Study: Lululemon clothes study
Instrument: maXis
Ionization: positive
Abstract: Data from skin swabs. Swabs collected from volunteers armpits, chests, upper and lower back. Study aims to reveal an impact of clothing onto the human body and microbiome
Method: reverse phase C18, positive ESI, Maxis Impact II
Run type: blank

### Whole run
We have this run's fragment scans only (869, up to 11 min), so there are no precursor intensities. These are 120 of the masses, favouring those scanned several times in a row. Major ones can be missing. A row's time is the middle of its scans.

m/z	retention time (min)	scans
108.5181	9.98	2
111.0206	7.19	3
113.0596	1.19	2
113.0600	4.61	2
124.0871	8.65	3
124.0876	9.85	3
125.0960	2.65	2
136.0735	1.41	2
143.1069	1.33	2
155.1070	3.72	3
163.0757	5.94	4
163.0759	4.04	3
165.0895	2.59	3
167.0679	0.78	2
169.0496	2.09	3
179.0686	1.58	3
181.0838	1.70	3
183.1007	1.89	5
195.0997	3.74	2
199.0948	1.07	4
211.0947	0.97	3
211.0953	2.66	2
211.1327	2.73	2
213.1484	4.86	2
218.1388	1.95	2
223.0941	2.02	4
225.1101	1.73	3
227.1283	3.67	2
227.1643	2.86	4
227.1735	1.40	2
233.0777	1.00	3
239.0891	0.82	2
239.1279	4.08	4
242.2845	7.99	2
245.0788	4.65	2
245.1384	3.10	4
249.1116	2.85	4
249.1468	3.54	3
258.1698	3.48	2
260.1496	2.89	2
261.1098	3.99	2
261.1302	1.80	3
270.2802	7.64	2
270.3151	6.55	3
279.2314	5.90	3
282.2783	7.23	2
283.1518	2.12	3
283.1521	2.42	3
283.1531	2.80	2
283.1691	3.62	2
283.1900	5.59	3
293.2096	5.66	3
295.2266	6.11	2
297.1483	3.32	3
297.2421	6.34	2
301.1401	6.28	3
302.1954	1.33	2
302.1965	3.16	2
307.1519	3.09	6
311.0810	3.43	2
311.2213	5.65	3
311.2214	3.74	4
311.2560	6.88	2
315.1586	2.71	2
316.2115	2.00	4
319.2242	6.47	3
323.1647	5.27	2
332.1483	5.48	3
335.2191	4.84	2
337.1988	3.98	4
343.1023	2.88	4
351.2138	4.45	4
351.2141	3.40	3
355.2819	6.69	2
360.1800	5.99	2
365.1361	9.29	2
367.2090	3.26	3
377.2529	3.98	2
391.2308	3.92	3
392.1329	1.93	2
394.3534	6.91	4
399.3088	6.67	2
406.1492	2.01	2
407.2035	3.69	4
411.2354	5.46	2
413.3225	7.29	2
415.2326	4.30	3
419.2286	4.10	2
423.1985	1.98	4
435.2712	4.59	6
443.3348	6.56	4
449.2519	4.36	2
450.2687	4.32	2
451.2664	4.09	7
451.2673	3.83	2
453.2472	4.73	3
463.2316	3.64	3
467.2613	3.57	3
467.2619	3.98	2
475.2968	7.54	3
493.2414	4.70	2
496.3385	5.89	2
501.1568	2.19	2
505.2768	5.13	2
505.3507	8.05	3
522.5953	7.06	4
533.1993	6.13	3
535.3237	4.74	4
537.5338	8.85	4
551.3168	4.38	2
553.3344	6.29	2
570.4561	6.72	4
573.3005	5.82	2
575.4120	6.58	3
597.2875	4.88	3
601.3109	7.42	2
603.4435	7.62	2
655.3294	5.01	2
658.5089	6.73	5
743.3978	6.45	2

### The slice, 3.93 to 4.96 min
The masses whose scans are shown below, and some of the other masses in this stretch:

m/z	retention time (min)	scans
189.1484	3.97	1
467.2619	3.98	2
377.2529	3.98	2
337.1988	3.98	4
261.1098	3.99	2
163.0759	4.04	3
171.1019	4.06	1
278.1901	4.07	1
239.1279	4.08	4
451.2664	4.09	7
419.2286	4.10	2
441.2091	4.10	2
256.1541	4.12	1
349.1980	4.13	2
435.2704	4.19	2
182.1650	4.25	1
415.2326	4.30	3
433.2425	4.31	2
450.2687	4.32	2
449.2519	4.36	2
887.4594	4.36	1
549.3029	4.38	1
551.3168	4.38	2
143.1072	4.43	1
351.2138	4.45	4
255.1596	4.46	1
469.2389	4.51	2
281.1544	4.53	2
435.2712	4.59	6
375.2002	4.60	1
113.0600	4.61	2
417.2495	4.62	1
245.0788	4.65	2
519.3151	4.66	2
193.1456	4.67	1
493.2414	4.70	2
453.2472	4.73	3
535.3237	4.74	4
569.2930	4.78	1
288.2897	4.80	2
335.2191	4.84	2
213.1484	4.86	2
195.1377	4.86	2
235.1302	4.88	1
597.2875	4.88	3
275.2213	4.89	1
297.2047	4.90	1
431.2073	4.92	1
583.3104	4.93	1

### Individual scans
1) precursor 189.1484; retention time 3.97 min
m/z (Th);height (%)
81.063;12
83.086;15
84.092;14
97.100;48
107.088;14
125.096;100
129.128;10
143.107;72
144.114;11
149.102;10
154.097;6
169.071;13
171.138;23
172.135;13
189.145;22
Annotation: Ion formula C10H21O3+; adduct and structure open. Likely class: Fatty Acyls.
Annotated peaks: m/z 171.138 C10H19O2+ (loss of H2O); m/z 143.107 C8H15O2+ (loss of C2H6O); m/z 129.128 C8H17O+ (loss of C2H4O2); m/z 125.096 C8H13O+; m/z 97.100 C7H13+ (loss of C3H8O3); m/z 83.086 C6H11+

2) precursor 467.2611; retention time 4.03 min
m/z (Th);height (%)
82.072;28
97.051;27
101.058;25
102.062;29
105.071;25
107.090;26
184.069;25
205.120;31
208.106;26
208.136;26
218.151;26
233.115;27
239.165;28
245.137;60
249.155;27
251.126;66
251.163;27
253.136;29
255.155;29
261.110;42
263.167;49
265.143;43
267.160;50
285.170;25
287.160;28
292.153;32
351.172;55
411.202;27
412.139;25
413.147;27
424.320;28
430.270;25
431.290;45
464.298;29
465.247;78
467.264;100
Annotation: Tentative composition C20H39N2O10+. Another ion of the same compound would help confirm this.
Annotated peaks: m/z 467.264 C20H39N2O10+ (precursor); m/z 411.202 C16H31N2O10+ (loss of C4H8); m/z 287.160 C13H23N2O5+; m/z 285.170 C15H25O5+; m/z 265.143 C10H21N2O6+; m/z 261.110 C10H17N2O6+; m/z 255.155 C9H23N2O6+; m/z 253.136 C16H17N2O+; m/z 245.137 C12H21O5+; m/z 239.165 C14H23O3+; m/z 205.120 C8H17N2O4+; m/z 105.071 C8H9+; m/z 101.058 C5H9O2+

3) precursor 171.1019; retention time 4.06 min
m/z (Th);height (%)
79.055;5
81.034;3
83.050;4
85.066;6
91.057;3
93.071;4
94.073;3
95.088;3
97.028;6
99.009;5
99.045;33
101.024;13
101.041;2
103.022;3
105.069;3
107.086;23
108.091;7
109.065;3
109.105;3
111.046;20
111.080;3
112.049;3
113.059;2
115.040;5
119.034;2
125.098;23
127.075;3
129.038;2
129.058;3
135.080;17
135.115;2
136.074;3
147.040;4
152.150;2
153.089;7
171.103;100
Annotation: Ion formula C9H15O3+; adduct and structure open.
Annotated peaks: m/z 171.103 C9H15O3+ (precursor); m/z 153.089 C9H13O2+ (loss of H2O); m/z 135.080 C9H11O+ (loss of 2 H2O); m/z 127.075 C7H11O2+ (loss of C2H4O); m/z 125.098 C8H13O+ (loss of CH2O2); m/z 115.040 C5H7O3+ (loss of C4H8); m/z 113.059 C6H9O2+ (loss of C3H6O); m/z 111.080 C7H11O+ (loss of C2H4O2); m/z 111.046 C6H7O2+ (loss of C3H8O); m/z 109.065 C7H9O+ (loss of C2H6O2); m/z 107.086 C8H11+ (loss of CH2O2 + H2O); m/z 105.069 C8H9+; m/z 101.024 C4H5O3+ (loss of C5H10); m/z 99.045 C5H7O2+ (loss of C4H8O); m/z 99.009 C4H3O3+ (loss of C5H12); m/z 97.028 C5H5O2+ (loss of C4H10O); m/z 93.071 C7H9+ (loss of C2H6O3); m/z 85.066 C5H9O+ (loss of C4H6O2); m/z 83.050 C5H7O+ (loss of C4H8O2); m/z 81.034 C5H5O+ (loss of C4H10O2); m/z 79.055 C6H7+ (loss of C3H8O3)

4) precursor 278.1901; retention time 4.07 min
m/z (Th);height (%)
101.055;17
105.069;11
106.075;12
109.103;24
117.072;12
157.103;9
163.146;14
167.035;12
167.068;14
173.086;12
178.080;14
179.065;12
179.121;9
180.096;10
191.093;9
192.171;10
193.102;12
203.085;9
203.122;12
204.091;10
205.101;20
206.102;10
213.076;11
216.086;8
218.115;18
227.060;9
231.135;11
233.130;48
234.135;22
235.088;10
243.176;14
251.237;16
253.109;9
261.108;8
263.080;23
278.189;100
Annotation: Tentative composition C20H24N+.

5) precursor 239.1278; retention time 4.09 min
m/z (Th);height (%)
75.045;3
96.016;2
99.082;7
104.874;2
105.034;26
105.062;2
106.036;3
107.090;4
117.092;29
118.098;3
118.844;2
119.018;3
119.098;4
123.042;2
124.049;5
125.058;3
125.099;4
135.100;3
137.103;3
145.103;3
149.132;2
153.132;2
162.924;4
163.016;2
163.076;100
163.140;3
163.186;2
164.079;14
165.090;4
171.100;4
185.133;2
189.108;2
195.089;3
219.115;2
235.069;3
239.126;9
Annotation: Ion C13H19O4+, likely [M+H]+ of C13H18O4; structure open. Likely class: Benzene and substituted derivatives.
Annotated peaks: m/z 239.126 C13H19O4+ (precursor); m/z 171.100 C9H15O3+ (loss of C4H4O); m/z 163.076 C10H11O2+ (loss of C3H8O2); m/z 117.092 C6H13O2+; m/z 105.034 C7H5O+; m/z 99.082 C6H11O+

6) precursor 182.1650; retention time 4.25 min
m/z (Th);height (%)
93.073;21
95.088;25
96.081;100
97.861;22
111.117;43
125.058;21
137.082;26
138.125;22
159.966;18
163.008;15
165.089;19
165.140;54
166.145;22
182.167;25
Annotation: Tentative composition C10H20N3+.
Annotated peaks: m/z 182.167 C10H20N3+ (precursor); m/z 165.140 C10H17N2+ (loss of NH3); m/z 111.117 C8H15+ (loss of C2H5N3); m/z 96.081 C6H10N+ (loss of C4H10N2)
Ranked candidates for C10H19N3 [M+H]+: 5,7-dimethyl-1,3-diazatricyclo[3.3.1.13,7]decan-6-amine, CC12CN3CN(C1)CC(C)(C3)C2N (11%); other (89%)

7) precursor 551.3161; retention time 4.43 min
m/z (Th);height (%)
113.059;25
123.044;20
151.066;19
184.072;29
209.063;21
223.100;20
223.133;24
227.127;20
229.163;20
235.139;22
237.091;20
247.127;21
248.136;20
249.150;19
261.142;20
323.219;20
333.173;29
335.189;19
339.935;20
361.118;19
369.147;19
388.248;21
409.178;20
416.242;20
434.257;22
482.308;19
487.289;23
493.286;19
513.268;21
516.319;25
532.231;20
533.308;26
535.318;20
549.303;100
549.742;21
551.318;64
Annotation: Mass differences fit H2O to 533.308.

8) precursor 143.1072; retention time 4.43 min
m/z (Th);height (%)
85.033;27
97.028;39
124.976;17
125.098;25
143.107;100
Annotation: Ion formula C8H15O2+; adduct and structure open. A better scan would help confirm this.

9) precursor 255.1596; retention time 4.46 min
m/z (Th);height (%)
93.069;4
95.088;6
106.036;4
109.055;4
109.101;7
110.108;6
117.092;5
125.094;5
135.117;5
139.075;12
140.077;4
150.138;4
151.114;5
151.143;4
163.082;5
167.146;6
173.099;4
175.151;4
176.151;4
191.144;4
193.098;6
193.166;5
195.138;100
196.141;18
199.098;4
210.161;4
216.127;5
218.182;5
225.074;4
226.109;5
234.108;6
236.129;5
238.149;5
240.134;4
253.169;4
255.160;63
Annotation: Tentative composition C14H23O4+.
Annotated peaks: m/z 255.160 C14H23O4+ (precursor); m/z 199.098 C10H15O4+ (loss of C4H8); m/z 195.138 C12H19O2+ (loss of C2H4O2); m/z 139.075 C8H11O2+; m/z 135.117 C10H15+; m/z 117.092 C6H13O2+; m/z 109.101 C8H13+; m/z 93.069 C7H9+

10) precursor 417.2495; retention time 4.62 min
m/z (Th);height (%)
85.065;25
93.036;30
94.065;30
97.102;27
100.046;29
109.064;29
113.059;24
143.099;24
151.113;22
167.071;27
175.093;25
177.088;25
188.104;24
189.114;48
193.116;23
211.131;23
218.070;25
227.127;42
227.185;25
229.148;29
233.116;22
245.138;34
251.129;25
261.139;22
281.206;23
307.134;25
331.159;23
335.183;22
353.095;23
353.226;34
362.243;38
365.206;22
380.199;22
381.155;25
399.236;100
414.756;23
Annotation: Tentative composition C21H37O8+. A better scan would help confirm this. Some main peaks are unassigned, so the spectrum may be mixed.

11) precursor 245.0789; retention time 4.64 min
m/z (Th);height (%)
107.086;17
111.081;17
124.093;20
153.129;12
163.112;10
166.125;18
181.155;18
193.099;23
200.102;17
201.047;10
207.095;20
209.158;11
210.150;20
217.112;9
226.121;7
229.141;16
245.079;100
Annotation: Tentative composition C12H14NaO4+. Another ion of the same compound would help confirm this. Some main peaks are unassigned, so the spectrum may be mixed.

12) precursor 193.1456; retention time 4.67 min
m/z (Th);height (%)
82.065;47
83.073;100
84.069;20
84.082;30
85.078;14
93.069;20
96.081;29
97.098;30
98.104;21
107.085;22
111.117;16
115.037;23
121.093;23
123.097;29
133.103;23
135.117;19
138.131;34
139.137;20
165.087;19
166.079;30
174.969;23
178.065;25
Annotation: Small ions: 85.078 C4H9N2+, 84.082 C5H10N+.

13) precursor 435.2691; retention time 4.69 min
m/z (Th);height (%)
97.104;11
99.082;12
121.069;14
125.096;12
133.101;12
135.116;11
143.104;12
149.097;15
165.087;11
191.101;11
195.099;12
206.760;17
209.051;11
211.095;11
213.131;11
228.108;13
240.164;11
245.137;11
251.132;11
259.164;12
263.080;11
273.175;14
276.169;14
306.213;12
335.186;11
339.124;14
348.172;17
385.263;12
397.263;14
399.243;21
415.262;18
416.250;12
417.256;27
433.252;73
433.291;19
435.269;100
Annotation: Mass differences fit H2O to 417.256, HF to 415.262.

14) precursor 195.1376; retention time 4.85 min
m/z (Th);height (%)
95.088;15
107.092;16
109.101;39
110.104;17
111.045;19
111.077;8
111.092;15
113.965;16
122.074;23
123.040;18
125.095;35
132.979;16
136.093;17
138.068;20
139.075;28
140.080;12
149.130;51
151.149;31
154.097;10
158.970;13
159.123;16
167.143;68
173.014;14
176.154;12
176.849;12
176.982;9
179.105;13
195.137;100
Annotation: Ion formula C12H19O2+; adduct and structure open.

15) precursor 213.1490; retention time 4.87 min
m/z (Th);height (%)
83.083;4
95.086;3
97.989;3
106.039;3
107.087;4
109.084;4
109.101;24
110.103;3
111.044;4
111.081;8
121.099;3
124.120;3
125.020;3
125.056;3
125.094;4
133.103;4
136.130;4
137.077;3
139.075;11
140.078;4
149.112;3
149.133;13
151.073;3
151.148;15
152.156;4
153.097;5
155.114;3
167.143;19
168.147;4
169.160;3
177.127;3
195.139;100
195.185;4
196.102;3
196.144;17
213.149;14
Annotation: Ion formula C12H21O3+; adduct and structure open.
Annotated peaks: m/z 213.149 C12H21O3+ (precursor); m/z 195.139 C12H19O2+ (loss of H2O); m/z 167.143 C11H19O+ (loss of CH2O2); m/z 151.148 C11H19+ (loss of CH2O3); m/z 149.133 C11H17+ (loss of CH2O2 + H2O); m/z 139.075 C8H11O2+ (loss of C4H10O); m/z 111.081 C7H11O+; m/z 109.101 C8H13+

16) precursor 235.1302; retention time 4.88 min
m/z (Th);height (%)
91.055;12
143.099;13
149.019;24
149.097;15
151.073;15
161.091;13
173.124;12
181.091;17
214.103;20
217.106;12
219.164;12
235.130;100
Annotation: Ion formula C12H20NaO3+; adduct and structure open. Another ion of the same compound would help confirm this.

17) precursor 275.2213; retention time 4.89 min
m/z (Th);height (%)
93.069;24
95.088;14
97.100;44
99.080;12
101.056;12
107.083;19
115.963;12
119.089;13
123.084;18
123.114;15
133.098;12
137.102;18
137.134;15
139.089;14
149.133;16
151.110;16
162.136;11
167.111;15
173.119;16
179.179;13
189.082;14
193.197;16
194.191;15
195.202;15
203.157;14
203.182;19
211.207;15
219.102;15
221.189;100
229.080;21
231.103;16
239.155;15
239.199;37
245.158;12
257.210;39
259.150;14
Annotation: Tentative composition C15H31O4+.

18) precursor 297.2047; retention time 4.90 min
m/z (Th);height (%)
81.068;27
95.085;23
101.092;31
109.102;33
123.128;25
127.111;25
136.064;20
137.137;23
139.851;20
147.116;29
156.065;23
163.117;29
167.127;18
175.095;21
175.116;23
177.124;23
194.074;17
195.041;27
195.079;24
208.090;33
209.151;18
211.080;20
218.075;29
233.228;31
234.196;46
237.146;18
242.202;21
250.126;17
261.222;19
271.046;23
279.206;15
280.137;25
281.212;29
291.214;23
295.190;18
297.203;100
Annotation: Tentative composition C15H30NaO4+. Another ion of the same compound would help confirm this. Some main peaks are unassigned, so the spectrum may be mixed.

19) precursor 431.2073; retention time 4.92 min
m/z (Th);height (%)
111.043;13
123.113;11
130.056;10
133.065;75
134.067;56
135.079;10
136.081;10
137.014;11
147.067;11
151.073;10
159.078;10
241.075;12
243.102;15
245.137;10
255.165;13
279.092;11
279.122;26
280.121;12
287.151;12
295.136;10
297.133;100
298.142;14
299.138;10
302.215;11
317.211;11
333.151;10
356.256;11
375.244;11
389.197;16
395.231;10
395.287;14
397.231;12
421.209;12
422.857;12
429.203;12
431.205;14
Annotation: Ion C24H31O7+, likely [M+H]+ of C24H30O7; structure open. A better scan would help confirm this.
Annotated peaks: m/z 431.205 C24H31O7+ (precursor); m/z 389.197 C22H29O6+ (loss of C2H2O); m/z 333.151 C22H21O3+; m/z 317.211 C20H29O3+; m/z 297.133 C15H21O6+; m/z 295.136 C19H19O3+; m/z 287.151 C14H23O6+; m/z 279.122 C15H19O5+; m/z 245.137 C12H21O5+; m/z 243.102 C15H15O3+; m/z 147.067 C6H11O4+; m/z 135.079 C9H11O+; m/z 133.065 C9H9O+; m/z 111.043 C6H7O2+

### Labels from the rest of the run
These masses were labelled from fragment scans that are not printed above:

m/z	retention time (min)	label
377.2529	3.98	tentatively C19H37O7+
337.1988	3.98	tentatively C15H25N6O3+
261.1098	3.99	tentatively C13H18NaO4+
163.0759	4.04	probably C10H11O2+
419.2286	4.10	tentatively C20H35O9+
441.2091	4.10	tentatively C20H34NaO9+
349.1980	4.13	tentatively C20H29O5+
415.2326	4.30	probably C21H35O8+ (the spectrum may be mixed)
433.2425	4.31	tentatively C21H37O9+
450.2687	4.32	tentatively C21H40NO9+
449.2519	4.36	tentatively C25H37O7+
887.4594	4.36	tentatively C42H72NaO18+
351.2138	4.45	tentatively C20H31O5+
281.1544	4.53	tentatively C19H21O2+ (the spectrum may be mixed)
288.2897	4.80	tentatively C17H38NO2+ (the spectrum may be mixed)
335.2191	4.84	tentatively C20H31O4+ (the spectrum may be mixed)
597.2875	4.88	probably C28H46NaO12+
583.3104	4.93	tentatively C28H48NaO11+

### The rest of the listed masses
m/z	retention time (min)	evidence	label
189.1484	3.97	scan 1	C10H21O3+
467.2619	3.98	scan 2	tentatively C20H39N2O10+
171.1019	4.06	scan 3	C9H15O3+
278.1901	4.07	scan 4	tentatively C20H24N+
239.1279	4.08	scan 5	probably C13H18O4 [M+H]+
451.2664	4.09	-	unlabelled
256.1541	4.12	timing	probably [M+NH4]+ of the molecule that gives 239.1279 (C13H18O4)
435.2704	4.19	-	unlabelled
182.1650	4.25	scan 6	tentatively C10H20N3+
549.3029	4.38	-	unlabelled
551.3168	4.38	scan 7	unlabelled
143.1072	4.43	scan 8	probably C8H15O2+
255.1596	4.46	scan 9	tentatively C14H23O4+
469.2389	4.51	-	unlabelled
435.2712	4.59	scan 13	unlabelled
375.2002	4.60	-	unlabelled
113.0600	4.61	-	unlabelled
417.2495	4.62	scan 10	tentatively C21H37O8+ (the spectrum may be mixed)
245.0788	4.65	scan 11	tentatively C12H14NaO4+ (the spectrum may be mixed)
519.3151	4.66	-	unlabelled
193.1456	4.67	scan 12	unlabelled
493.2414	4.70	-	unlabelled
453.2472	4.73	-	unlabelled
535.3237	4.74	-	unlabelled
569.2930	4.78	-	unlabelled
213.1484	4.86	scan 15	C12H21O3+
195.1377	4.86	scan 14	probably C12H19O2+
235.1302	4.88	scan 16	probably C12H20NaO3+
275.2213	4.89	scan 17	tentatively C15H31O4+
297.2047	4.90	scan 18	tentatively C15H30NaO4+ (the spectrum may be mixed)
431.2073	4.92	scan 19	probably C24H30O7 [M+H]+

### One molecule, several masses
- At 4.08 min, 2 masses probably come from one molecule, C13H18O4: 239.1279 [M+H]+ and 256.1541 [M+NH4]+.